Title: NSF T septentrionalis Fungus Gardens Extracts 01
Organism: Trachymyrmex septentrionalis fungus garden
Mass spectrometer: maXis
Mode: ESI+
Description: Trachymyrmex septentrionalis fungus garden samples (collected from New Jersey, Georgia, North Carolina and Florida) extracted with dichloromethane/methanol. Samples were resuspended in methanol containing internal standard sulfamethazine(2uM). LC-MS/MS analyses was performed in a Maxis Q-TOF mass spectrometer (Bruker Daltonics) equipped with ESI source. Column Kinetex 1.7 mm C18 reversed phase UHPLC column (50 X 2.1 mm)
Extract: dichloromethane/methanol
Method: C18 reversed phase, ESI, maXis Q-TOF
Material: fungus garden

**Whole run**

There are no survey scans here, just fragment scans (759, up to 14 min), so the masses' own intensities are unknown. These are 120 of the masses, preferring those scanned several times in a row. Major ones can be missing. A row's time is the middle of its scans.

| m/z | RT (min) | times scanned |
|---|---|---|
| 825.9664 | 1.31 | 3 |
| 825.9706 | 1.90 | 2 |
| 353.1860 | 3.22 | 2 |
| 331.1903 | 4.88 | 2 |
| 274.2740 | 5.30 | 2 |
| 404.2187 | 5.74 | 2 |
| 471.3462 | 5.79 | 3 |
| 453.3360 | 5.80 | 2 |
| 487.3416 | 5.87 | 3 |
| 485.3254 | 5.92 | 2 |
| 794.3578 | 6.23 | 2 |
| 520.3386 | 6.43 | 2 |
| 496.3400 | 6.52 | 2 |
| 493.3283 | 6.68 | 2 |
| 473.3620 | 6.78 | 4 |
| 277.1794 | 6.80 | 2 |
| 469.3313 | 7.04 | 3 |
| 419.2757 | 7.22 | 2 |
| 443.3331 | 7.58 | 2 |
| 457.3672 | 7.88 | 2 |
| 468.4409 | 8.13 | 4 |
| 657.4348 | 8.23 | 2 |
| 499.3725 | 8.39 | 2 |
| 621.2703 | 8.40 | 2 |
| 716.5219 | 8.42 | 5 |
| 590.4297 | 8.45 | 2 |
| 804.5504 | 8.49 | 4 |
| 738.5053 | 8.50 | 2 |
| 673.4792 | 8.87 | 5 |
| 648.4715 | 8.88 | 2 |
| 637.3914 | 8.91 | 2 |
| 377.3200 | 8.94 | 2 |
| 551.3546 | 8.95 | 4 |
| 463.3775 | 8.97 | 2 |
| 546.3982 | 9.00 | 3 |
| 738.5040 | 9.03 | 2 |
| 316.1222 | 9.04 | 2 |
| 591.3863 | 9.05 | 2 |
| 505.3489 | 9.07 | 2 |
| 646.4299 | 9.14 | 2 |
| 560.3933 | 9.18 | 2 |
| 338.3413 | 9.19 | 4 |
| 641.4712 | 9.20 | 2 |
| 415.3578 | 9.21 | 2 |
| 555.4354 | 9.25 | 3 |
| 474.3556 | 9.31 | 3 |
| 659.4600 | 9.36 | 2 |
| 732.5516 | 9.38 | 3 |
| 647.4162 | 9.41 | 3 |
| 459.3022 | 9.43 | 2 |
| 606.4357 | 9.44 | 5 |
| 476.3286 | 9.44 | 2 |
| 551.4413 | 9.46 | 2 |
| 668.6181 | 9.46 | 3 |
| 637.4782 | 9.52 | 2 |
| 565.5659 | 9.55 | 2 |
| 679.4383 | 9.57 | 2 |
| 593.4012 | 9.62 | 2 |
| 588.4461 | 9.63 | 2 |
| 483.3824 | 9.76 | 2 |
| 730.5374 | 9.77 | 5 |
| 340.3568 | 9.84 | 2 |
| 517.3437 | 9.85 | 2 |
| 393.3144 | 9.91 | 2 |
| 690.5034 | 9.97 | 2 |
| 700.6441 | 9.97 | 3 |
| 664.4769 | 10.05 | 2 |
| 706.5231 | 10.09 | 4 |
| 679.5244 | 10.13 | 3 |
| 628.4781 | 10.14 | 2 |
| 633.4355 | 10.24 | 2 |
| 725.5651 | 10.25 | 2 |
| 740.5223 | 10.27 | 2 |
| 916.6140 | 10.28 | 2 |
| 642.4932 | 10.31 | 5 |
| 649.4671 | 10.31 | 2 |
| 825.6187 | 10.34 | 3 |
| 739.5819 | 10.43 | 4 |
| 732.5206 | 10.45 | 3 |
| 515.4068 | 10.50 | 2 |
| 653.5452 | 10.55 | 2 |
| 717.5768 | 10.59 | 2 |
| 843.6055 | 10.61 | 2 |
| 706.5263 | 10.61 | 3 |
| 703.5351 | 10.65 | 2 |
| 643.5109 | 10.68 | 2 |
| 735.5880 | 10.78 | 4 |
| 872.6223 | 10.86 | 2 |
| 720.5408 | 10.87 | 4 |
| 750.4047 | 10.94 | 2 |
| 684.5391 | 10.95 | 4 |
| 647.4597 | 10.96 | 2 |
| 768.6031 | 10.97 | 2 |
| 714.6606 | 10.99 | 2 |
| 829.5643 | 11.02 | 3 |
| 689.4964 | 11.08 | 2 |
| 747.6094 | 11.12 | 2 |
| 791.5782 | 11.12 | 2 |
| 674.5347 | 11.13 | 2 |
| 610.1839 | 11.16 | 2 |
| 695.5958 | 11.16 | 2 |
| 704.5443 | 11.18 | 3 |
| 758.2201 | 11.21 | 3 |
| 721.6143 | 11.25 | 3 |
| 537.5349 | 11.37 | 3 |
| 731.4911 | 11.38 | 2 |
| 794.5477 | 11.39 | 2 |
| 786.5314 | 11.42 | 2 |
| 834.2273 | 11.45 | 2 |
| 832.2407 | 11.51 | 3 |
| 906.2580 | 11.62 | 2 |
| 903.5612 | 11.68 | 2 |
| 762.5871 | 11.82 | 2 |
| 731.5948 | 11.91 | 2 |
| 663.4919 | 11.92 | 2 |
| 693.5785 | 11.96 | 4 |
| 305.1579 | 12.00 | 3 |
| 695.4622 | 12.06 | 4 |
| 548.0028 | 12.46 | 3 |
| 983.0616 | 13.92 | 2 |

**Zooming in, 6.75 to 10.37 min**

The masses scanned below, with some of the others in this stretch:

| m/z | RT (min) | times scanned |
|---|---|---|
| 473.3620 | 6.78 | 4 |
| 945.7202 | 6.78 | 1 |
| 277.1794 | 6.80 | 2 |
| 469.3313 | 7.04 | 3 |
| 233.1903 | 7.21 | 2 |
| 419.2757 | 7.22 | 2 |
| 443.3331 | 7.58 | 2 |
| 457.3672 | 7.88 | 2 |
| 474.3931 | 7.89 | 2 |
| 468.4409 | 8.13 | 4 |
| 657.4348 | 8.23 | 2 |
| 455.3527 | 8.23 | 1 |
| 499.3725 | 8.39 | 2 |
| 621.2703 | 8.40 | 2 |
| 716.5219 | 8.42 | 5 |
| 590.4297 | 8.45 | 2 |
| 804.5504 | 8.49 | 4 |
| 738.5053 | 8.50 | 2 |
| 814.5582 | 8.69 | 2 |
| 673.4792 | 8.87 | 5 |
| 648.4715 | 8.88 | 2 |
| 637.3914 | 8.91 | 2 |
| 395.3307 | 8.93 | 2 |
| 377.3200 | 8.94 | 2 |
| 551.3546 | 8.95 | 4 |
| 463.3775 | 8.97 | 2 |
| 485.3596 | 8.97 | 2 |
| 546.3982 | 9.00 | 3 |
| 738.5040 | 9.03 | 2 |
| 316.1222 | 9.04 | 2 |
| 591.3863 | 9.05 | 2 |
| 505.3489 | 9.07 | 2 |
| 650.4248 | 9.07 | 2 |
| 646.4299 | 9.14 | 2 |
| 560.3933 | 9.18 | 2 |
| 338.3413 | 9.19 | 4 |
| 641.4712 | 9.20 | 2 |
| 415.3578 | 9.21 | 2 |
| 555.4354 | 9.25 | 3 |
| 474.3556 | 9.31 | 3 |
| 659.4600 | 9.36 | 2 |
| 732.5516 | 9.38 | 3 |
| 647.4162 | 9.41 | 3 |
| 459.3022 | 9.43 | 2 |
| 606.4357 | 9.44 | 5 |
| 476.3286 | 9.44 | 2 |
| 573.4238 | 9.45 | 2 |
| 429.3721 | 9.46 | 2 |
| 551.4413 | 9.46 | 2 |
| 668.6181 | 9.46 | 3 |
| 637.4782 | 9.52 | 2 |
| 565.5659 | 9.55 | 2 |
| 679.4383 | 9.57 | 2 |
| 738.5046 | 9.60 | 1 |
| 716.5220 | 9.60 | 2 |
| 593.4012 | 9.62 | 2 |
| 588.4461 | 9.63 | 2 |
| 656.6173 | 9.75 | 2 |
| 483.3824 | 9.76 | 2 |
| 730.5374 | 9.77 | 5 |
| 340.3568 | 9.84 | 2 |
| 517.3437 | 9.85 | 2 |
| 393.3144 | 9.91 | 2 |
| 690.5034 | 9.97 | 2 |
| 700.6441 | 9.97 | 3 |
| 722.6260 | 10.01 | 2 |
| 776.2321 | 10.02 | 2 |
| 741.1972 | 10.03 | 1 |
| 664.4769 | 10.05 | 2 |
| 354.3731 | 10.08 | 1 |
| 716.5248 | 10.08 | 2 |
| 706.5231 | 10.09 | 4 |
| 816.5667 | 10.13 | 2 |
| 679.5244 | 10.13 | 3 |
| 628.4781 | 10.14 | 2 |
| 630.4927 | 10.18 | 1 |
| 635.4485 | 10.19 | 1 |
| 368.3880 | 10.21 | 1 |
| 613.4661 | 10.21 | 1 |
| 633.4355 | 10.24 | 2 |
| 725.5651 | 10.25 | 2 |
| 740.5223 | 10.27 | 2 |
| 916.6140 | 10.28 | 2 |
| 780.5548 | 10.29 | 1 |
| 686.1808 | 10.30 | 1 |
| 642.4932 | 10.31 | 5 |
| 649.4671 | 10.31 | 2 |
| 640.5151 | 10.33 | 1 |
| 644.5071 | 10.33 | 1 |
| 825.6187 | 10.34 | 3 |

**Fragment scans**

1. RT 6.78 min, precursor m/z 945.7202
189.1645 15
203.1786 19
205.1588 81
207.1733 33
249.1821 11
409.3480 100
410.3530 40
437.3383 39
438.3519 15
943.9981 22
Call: Ion formula C60H97O8+; adduct and structure open. (p = 0.97).
Assigned peaks:
189.1645 C14H21+
203.1786 C15H23+
205.1588 C14H21O+
207.1733 C14H23O+
409.3480 C29H45O+

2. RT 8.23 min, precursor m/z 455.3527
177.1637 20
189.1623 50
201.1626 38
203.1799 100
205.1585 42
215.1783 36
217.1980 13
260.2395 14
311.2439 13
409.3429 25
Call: Ion formula C30H47O3+; adduct and structure open. (p = 0.99).
Assigned peaks:
177.1637 C13H21+
203.1799 C15H23+
205.1585 C14H21O+
215.1783 C16H23+
Structure candidates for C30H48O4 [M+H-H2O]+, most likely first:
9% Hederagenin, CC1(C)CCC2(C(=O)O)CCC3(C)C(=CCC4C5(C)CCC(O)C(C)(CO)C5CCC43C)C2C1
6% Maslinic acid, CC1(C)CCC2(C(=O)O)CCC3(C)C(=CCC4C5(C)CC(O)C(O)C(C)(C)C5CCC43C)C2C1
3% Triptotriterpenic acid A, CC1(C(=O)O)CC(O)C2(C)CCC3(C)C(=CCC4C5(C)CCC(O)C(C)(C)C5CCC43C)C2C1
3% Corosolic acid, CC1CCC2(C(=O)O)CCC3(C)C(=CCC4C5(C)CC(O)C(O)C(C)(C)C5CCC43C)C2C1C
79% something else

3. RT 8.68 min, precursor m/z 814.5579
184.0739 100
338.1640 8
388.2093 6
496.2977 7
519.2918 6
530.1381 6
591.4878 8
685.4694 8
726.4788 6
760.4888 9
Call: Ion formula C44H81NO10P+; adduct and structure open. (p = 0.91). Class: Glycerophospholipids.
Assigned peaks:
184.0739 C5H15NO4P+
388.2093 C15H35NO8P+
591.4878 C37H68O3P+

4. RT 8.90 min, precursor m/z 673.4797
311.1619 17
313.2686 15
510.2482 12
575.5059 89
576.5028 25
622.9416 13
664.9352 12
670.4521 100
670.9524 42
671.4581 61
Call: Ion formula C37H70O8P+; adduct and structure open.

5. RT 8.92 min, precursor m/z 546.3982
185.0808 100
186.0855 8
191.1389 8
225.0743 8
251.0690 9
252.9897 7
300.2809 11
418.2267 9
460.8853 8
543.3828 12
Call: Tentative composition C29H56NO8+. This ion alone may not settle the call. (p = 0.68).
Assigned peaks:
185.0808 C9H13O4+
300.2809 C22H36+•

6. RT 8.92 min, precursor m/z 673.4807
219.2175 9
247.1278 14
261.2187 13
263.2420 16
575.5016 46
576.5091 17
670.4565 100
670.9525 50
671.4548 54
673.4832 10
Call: Tentative composition C37H70O8P+.

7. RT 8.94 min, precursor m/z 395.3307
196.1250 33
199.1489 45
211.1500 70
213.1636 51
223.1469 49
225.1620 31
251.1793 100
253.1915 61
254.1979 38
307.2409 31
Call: Tentative composition C28H43O+. A better scan would help confirm this.

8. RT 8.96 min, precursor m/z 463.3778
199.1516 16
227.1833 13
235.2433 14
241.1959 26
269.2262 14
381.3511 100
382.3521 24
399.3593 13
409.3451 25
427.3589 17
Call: Likely formula C29H50O4 ([M+H]+, ion C29H51O4+). A better scan would help confirm this. (p = 0.74).
Assigned peaks:
241.1959 C18H25+
381.3511 C28H45+
409.3451 C29H45O+ (3 H2O lost)

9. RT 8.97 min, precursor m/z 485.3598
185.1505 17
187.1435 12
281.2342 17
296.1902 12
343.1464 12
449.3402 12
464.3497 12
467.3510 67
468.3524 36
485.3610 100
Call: Appears at about the same time as scan 8, and the two masses fit one molecule, C29H50O4, as [M+H]+ there and [M+Na]+ here. So this ion is probably C29H50NaO4+.

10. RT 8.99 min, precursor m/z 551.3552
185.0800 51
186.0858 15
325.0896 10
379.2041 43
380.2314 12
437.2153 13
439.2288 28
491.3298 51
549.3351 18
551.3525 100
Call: Tentative composition C29H52NaO8+. A better scan would help confirm this.

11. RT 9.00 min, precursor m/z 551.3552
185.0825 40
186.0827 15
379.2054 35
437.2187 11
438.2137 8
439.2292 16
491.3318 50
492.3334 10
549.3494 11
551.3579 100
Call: Tentative composition C29H52NaO8+. A better scan would help confirm this.

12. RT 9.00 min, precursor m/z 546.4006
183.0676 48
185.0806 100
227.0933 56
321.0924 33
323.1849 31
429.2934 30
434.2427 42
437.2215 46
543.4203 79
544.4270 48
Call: Tentative composition C29H56NO8+. This ion alone may not settle the call. Some main peaks are unassigned, so the spectrum may be mixed.

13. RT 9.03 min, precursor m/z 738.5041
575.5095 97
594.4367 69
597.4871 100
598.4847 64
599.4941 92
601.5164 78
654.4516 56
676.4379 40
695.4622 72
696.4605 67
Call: Tentative composition C39H74NNaO8P+. (p = 0.57).
Assigned peaks:
601.5164 C37H70NaO4+ (C2H4NO4P lost)
654.4516 C36H65NO7P+
695.4622 C37H69NaO8P+ (C2H5N lost)

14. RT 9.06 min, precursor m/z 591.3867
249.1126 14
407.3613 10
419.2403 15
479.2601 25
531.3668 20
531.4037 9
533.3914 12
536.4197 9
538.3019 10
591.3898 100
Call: Neutral losses: C2H4O2 to 531.3668.

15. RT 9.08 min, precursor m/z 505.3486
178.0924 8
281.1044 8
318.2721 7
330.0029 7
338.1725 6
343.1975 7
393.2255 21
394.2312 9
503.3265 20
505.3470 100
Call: Tentative composition C28H50NaO6+. A better scan would help confirm this.

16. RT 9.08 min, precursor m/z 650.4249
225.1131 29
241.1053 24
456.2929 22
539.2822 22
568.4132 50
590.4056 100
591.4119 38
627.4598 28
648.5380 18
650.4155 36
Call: Tentative composition C36H60NO9+.

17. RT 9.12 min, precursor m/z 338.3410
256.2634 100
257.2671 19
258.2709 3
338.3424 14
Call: Likely N-cyclohexylhexadecanamide, CCCCCCCCCCCCCCCC(=O)NC1CCCCC1 or a close isomer (C22H43NO, [M+H]+). (p = 0.74).
Assigned peaks:
256.2634 C16H34NO+ (C6H10 lost)
338.3424 C22H44NO+ precursor

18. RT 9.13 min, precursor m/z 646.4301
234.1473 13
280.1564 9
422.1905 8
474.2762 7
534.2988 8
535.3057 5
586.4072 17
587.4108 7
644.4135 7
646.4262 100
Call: Tentative composition C35H61NNaO8+. A better scan would help confirm this.

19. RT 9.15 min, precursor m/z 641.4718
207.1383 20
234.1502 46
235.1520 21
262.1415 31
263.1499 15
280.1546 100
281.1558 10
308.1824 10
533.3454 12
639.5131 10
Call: Tentative composition C35H65N2O8+. This ion alone may not settle the call. (p = 0.69).
Assigned peaks:
207.1383 C13H19O2+
263.1499 C12H23O6+
280.1546 C15H22NO4+

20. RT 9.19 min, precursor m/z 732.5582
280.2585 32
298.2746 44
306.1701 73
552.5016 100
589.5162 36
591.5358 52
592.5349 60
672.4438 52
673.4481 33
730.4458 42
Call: Tentative composition C40H78NO10+. A better scan would help confirm this.

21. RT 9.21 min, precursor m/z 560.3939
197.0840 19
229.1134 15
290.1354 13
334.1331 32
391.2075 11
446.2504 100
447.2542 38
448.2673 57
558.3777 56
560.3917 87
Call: Tentative composition C31H55NNaO6+. A better scan would help confirm this. (p = 0.60).
Assigned peaks:
197.0840 C13H11NO+•
290.1354 C14H21NNaO4+
391.2075 C20H32NaO6+ (C11H23N lost)
446.2504 C23H37NNaO6+ (C8H18 lost)
448.2673 C23H39NNaO6+ (C8H16 lost)
560.3917 C31H55NNaO6+ precursor

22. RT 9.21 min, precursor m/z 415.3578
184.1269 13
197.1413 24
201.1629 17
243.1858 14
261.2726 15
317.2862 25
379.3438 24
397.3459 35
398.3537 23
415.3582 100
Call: Ion formula C28H47O2+; adduct and structure open. A better scan would help confirm this.

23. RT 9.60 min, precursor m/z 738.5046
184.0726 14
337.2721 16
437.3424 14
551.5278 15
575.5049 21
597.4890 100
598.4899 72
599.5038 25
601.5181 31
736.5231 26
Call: Ion formula C39H74NNaO8P+; adduct and structure open. This ion alone may not settle the call. (p = 0.96).
Assigned peaks:
575.5049 C37H67O4+ (C2H7NNaO4P lost)
598.4899 C37H67NaO4+•
601.5181 C37H70NaO4+ (C2H4NO4P lost)

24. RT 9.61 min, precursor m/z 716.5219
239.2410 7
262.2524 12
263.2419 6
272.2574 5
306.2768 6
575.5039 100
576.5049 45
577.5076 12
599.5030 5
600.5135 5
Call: Lipid: PE 34:2 (C39H74NO8P, [M+H]+).
Assigned peaks:
262.2524 C18H32N+
272.2574 C16H34NO2+
575.5039 C37H67O4+ (C2H8NO4P lost)
600.5135 C35H71NO4P+ (C4H4O4 lost)

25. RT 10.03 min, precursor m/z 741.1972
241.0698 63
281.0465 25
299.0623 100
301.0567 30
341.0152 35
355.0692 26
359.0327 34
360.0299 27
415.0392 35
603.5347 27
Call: Likely siloxane background ion. A better scan would help confirm this. (p = 0.93)

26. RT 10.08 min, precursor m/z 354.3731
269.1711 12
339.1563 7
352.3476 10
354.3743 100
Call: Tentative composition C23H48NO+. A better scan would help confirm this.

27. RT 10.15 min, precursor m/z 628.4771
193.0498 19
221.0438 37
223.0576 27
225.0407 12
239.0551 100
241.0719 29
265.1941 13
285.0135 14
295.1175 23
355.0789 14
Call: Tentative composition C35H66NO8+. A better scan would help confirm this. (p = 0.69).
Assigned peaks:
193.0498 C10H9O4+
221.0438 C11H9O5+
239.0551 C11H11O6+
265.1941 C20H25+
295.1175 C15H19O6+

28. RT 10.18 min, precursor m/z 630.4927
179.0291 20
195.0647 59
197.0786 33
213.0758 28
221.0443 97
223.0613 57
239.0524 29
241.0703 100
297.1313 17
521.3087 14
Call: Tentative composition C35H68NO8+. A better scan would help confirm this. (p = 0.83).
Assigned peaks:
195.0647 C10H11O4+
213.0758 C10H13O5+
221.0443 C11H9O5+
241.0703 C11H13O6+

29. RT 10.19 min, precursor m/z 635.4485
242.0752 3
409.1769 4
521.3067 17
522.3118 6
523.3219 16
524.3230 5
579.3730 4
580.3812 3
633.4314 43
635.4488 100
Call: Tentative composition C35H64NaO8+. This ion alone may not settle the call.

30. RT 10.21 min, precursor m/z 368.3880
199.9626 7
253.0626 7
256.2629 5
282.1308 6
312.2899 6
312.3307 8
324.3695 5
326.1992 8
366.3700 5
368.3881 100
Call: Ion formula C24H50NO+; adduct and structure open. A better scan would help confirm this.

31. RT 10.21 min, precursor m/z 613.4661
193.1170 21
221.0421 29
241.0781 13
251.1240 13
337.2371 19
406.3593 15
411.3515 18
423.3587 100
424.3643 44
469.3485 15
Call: Tentative composition C35H65O8+. This ion alone may not settle the call. Some main peaks are unassigned, so the spectrum may be mixed.

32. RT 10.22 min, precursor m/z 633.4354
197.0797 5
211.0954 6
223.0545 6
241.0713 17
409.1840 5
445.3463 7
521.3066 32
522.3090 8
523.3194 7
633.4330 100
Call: Tentative composition C35H62NaO8+. A better scan would help confirm this. (p = 0.78).
Assigned peaks:
197.0797 C10H13O4+
211.0954 C11H15O4+
241.0713 C11H13O6+
409.1840 C19H30NaO8+
445.3463 C32H45O+
521.3066 C27H46NaO8+ (C8H16 lost)
633.4330 C35H62NaO8+ precursor
Structure candidates for C35H62O8 [M+Na]+, most likely first:
15% CCCCCCCC1(CCCCCCC=CC2COC(C)(C)OC2(CC(=O)OC(C)(C)C)C(=O)OC(C)(C)C)OCCO1
9% CC(C)CCCCC1(CCCCCCC=CC2COC(C)(C)OC2(CC(=O)OC(C)(C)C)C(=O)OC(C)(C)C)OCCO1
76% something else

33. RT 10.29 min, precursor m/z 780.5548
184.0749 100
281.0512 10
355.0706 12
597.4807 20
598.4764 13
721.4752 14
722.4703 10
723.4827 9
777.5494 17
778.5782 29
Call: Likely the lipid PC 36:5 (C44H78NO8P, [M+H]+). (p = 0.74).
Assigned peaks:
184.0749 C12H10NO+

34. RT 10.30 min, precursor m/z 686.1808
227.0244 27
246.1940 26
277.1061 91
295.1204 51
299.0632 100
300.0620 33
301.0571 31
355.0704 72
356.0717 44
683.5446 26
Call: Likely siloxane background ion. A better scan would help confirm this. (p = 0.93)

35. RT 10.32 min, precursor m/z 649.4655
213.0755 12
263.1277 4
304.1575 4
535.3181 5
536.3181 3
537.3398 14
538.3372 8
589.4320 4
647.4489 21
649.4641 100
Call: Tentative composition C36H66NaO8+. This ion alone may not settle the call.

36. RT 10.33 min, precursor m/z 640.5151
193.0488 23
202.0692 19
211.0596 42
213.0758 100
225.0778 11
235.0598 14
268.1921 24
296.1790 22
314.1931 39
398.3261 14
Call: Tentatively Uvarigrandin A, CCCCCCCCCCC(O)C1CCC(C2CCC(C(O)CCCCCCCCCC(O)CCC3=CC(C)OC3=O)O2)O1 or a related isomer (C37H66O7, [M+NH4]+). (p = 0.52).
Assigned peaks:
193.0488 C10H9O4+
211.0596 C10H11O5+
213.0758 C10H13O5+
235.0598 C12H11O5+
398.3261 C23H44NO4+

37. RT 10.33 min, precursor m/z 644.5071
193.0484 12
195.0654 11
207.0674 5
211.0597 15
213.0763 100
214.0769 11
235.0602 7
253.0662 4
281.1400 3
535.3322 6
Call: Tentative composition C36H70NO8+. A better scan would help confirm this. (p = 0.68).
Assigned peaks:
193.0484 C10H9O4+
195.0654 C10H11O4+
211.0597 C10H11O5+
213.0763 C10H13O5+
235.0602 C12H11O5+

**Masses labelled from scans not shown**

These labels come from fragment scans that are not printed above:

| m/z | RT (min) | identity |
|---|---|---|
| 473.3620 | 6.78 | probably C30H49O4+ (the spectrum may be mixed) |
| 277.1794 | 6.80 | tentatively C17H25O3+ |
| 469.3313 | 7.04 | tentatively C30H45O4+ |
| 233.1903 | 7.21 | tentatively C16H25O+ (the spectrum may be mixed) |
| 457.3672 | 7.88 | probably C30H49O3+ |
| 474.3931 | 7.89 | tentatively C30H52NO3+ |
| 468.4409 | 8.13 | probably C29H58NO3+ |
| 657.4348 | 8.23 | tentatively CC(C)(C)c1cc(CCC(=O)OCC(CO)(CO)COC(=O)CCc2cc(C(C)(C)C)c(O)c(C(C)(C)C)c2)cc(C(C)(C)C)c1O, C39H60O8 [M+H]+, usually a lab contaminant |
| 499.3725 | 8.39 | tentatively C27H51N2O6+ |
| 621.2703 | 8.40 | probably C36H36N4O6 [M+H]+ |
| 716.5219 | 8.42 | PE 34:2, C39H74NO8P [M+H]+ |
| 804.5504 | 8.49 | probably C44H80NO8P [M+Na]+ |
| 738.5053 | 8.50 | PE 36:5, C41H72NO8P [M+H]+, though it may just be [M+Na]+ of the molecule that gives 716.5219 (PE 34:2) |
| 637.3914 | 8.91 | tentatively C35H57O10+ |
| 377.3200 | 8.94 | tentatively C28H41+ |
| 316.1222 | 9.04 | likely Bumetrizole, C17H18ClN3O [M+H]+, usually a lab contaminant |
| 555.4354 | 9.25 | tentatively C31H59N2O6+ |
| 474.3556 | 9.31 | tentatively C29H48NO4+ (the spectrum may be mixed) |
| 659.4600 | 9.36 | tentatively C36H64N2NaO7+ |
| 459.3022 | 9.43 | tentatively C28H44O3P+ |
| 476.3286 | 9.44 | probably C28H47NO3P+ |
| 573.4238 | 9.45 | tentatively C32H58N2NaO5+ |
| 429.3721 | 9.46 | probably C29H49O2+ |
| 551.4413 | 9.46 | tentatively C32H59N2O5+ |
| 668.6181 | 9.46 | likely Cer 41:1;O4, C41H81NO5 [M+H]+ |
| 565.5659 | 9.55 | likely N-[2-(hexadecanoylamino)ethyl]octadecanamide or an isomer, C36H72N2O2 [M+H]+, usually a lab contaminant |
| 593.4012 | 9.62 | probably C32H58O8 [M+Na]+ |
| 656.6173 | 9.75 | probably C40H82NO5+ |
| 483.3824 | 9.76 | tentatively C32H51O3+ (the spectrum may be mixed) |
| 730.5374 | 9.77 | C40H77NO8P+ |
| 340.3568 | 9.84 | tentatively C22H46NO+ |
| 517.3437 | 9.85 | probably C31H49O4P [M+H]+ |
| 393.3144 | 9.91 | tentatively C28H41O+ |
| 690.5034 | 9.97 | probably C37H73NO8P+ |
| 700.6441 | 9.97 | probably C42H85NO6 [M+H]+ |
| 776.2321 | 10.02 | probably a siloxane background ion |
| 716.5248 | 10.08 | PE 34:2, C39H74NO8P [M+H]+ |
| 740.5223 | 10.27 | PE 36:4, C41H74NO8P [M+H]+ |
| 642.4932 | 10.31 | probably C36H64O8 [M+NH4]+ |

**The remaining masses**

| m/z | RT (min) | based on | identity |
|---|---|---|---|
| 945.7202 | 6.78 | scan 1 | C60H97O8+ |
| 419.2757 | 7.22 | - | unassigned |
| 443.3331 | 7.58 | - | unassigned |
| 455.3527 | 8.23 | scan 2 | C30H47O3+ |
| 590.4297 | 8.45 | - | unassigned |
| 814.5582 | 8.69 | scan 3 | C44H81NO10P+ |
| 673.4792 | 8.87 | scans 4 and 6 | probably C37H70O8P+ |
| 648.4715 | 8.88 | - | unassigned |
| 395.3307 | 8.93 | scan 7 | tentatively C28H43O+ |
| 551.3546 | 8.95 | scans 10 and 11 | tentatively C29H52NaO8+ |
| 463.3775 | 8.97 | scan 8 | probably C29H50O4 [M+H]+ |
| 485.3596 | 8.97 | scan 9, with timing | probably [M+Na]+ of the molecule that gives 463.3775 (C29H50O4) |
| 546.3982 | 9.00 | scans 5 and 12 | tentatively C29H56NO8+ |
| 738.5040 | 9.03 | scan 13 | tentatively C39H74NNaO8P+ |
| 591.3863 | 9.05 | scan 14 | unassigned |
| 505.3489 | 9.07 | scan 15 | tentatively C28H50NaO6+ |
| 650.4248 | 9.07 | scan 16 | tentatively C36H60NO9+ |
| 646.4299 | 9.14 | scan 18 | tentatively C35H61NNaO8+ |
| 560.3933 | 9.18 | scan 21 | tentatively C31H55NNaO6+ |
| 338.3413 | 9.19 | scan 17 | likely N-cyclohexylhexadecanamide or an isomer, C22H43NO [M+H]+, usually a lab contaminant |
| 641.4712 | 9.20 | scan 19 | tentatively C35H65N2O8+ |
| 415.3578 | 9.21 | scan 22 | probably C28H47O2+ |
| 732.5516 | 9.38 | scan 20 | tentatively C40H78NO10+ |
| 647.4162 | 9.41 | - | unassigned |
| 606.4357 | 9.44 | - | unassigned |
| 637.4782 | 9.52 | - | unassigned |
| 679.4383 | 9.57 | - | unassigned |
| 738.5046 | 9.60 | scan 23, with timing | probably [M+Na]+ of the molecule that gives 716.5220 (PE 34:2) |
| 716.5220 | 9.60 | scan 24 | PE 34:2, C39H74NO8P [M+H]+ |
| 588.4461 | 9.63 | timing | probably [M+NH4]+ of the molecule that gives 593.4012 (C32H58O8) |
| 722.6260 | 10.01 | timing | probably [M+Na]+ of the molecule that gives 700.6441 (C42H85NO6) |
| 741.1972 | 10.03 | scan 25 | probably a siloxane background ion |
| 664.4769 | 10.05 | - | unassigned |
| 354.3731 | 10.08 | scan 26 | tentatively C23H48NO+ |
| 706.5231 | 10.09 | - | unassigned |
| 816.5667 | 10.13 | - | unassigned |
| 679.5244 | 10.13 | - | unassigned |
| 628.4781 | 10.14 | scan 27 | tentatively C35H66NO8+ |
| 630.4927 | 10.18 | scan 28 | tentatively C35H68NO8+ |
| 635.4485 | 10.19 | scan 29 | tentatively C35H64NaO8+ |
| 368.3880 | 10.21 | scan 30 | probably C24H50NO+ |
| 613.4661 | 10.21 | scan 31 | tentatively C35H65O8+ (the spectrum may be mixed) |
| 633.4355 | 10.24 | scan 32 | tentatively C35H62NaO8+ |
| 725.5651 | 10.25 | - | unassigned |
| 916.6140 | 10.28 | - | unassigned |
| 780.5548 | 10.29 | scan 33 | likely PC 36:5, C44H78NO8P [M+H]+ |
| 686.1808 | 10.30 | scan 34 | probably a siloxane background ion |
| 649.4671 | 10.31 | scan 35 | tentatively C36H66NaO8+ |
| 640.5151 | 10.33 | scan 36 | tentatively Uvarigrandin A or an isomer, C37H66O7 [M+NH4]+ |
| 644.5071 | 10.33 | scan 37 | tentatively C36H70NO8+ |
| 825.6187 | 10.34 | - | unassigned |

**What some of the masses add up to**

- At 8.97 min, 2 masses probably come from one molecule, C29H50O4: 463.3775 [M+H]+ and 485.3596 [M+Na]+.
- At 9.60 min, 2 masses probably come from one molecule, PE 34:2 (C39H74NO8P): 716.5220 [M+H]+ and 738.5046 [M+Na]+.
- At 9.62 min, 2 masses probably come from one molecule, C32H58O8: 593.4012 [M+Na]+ and 588.4461 [M+NH4]+.
- At 9.97 min, 2 masses probably come from one molecule, C42H85NO6: 700.6441 [M+H]+ and 722.6260 [M+Na]+.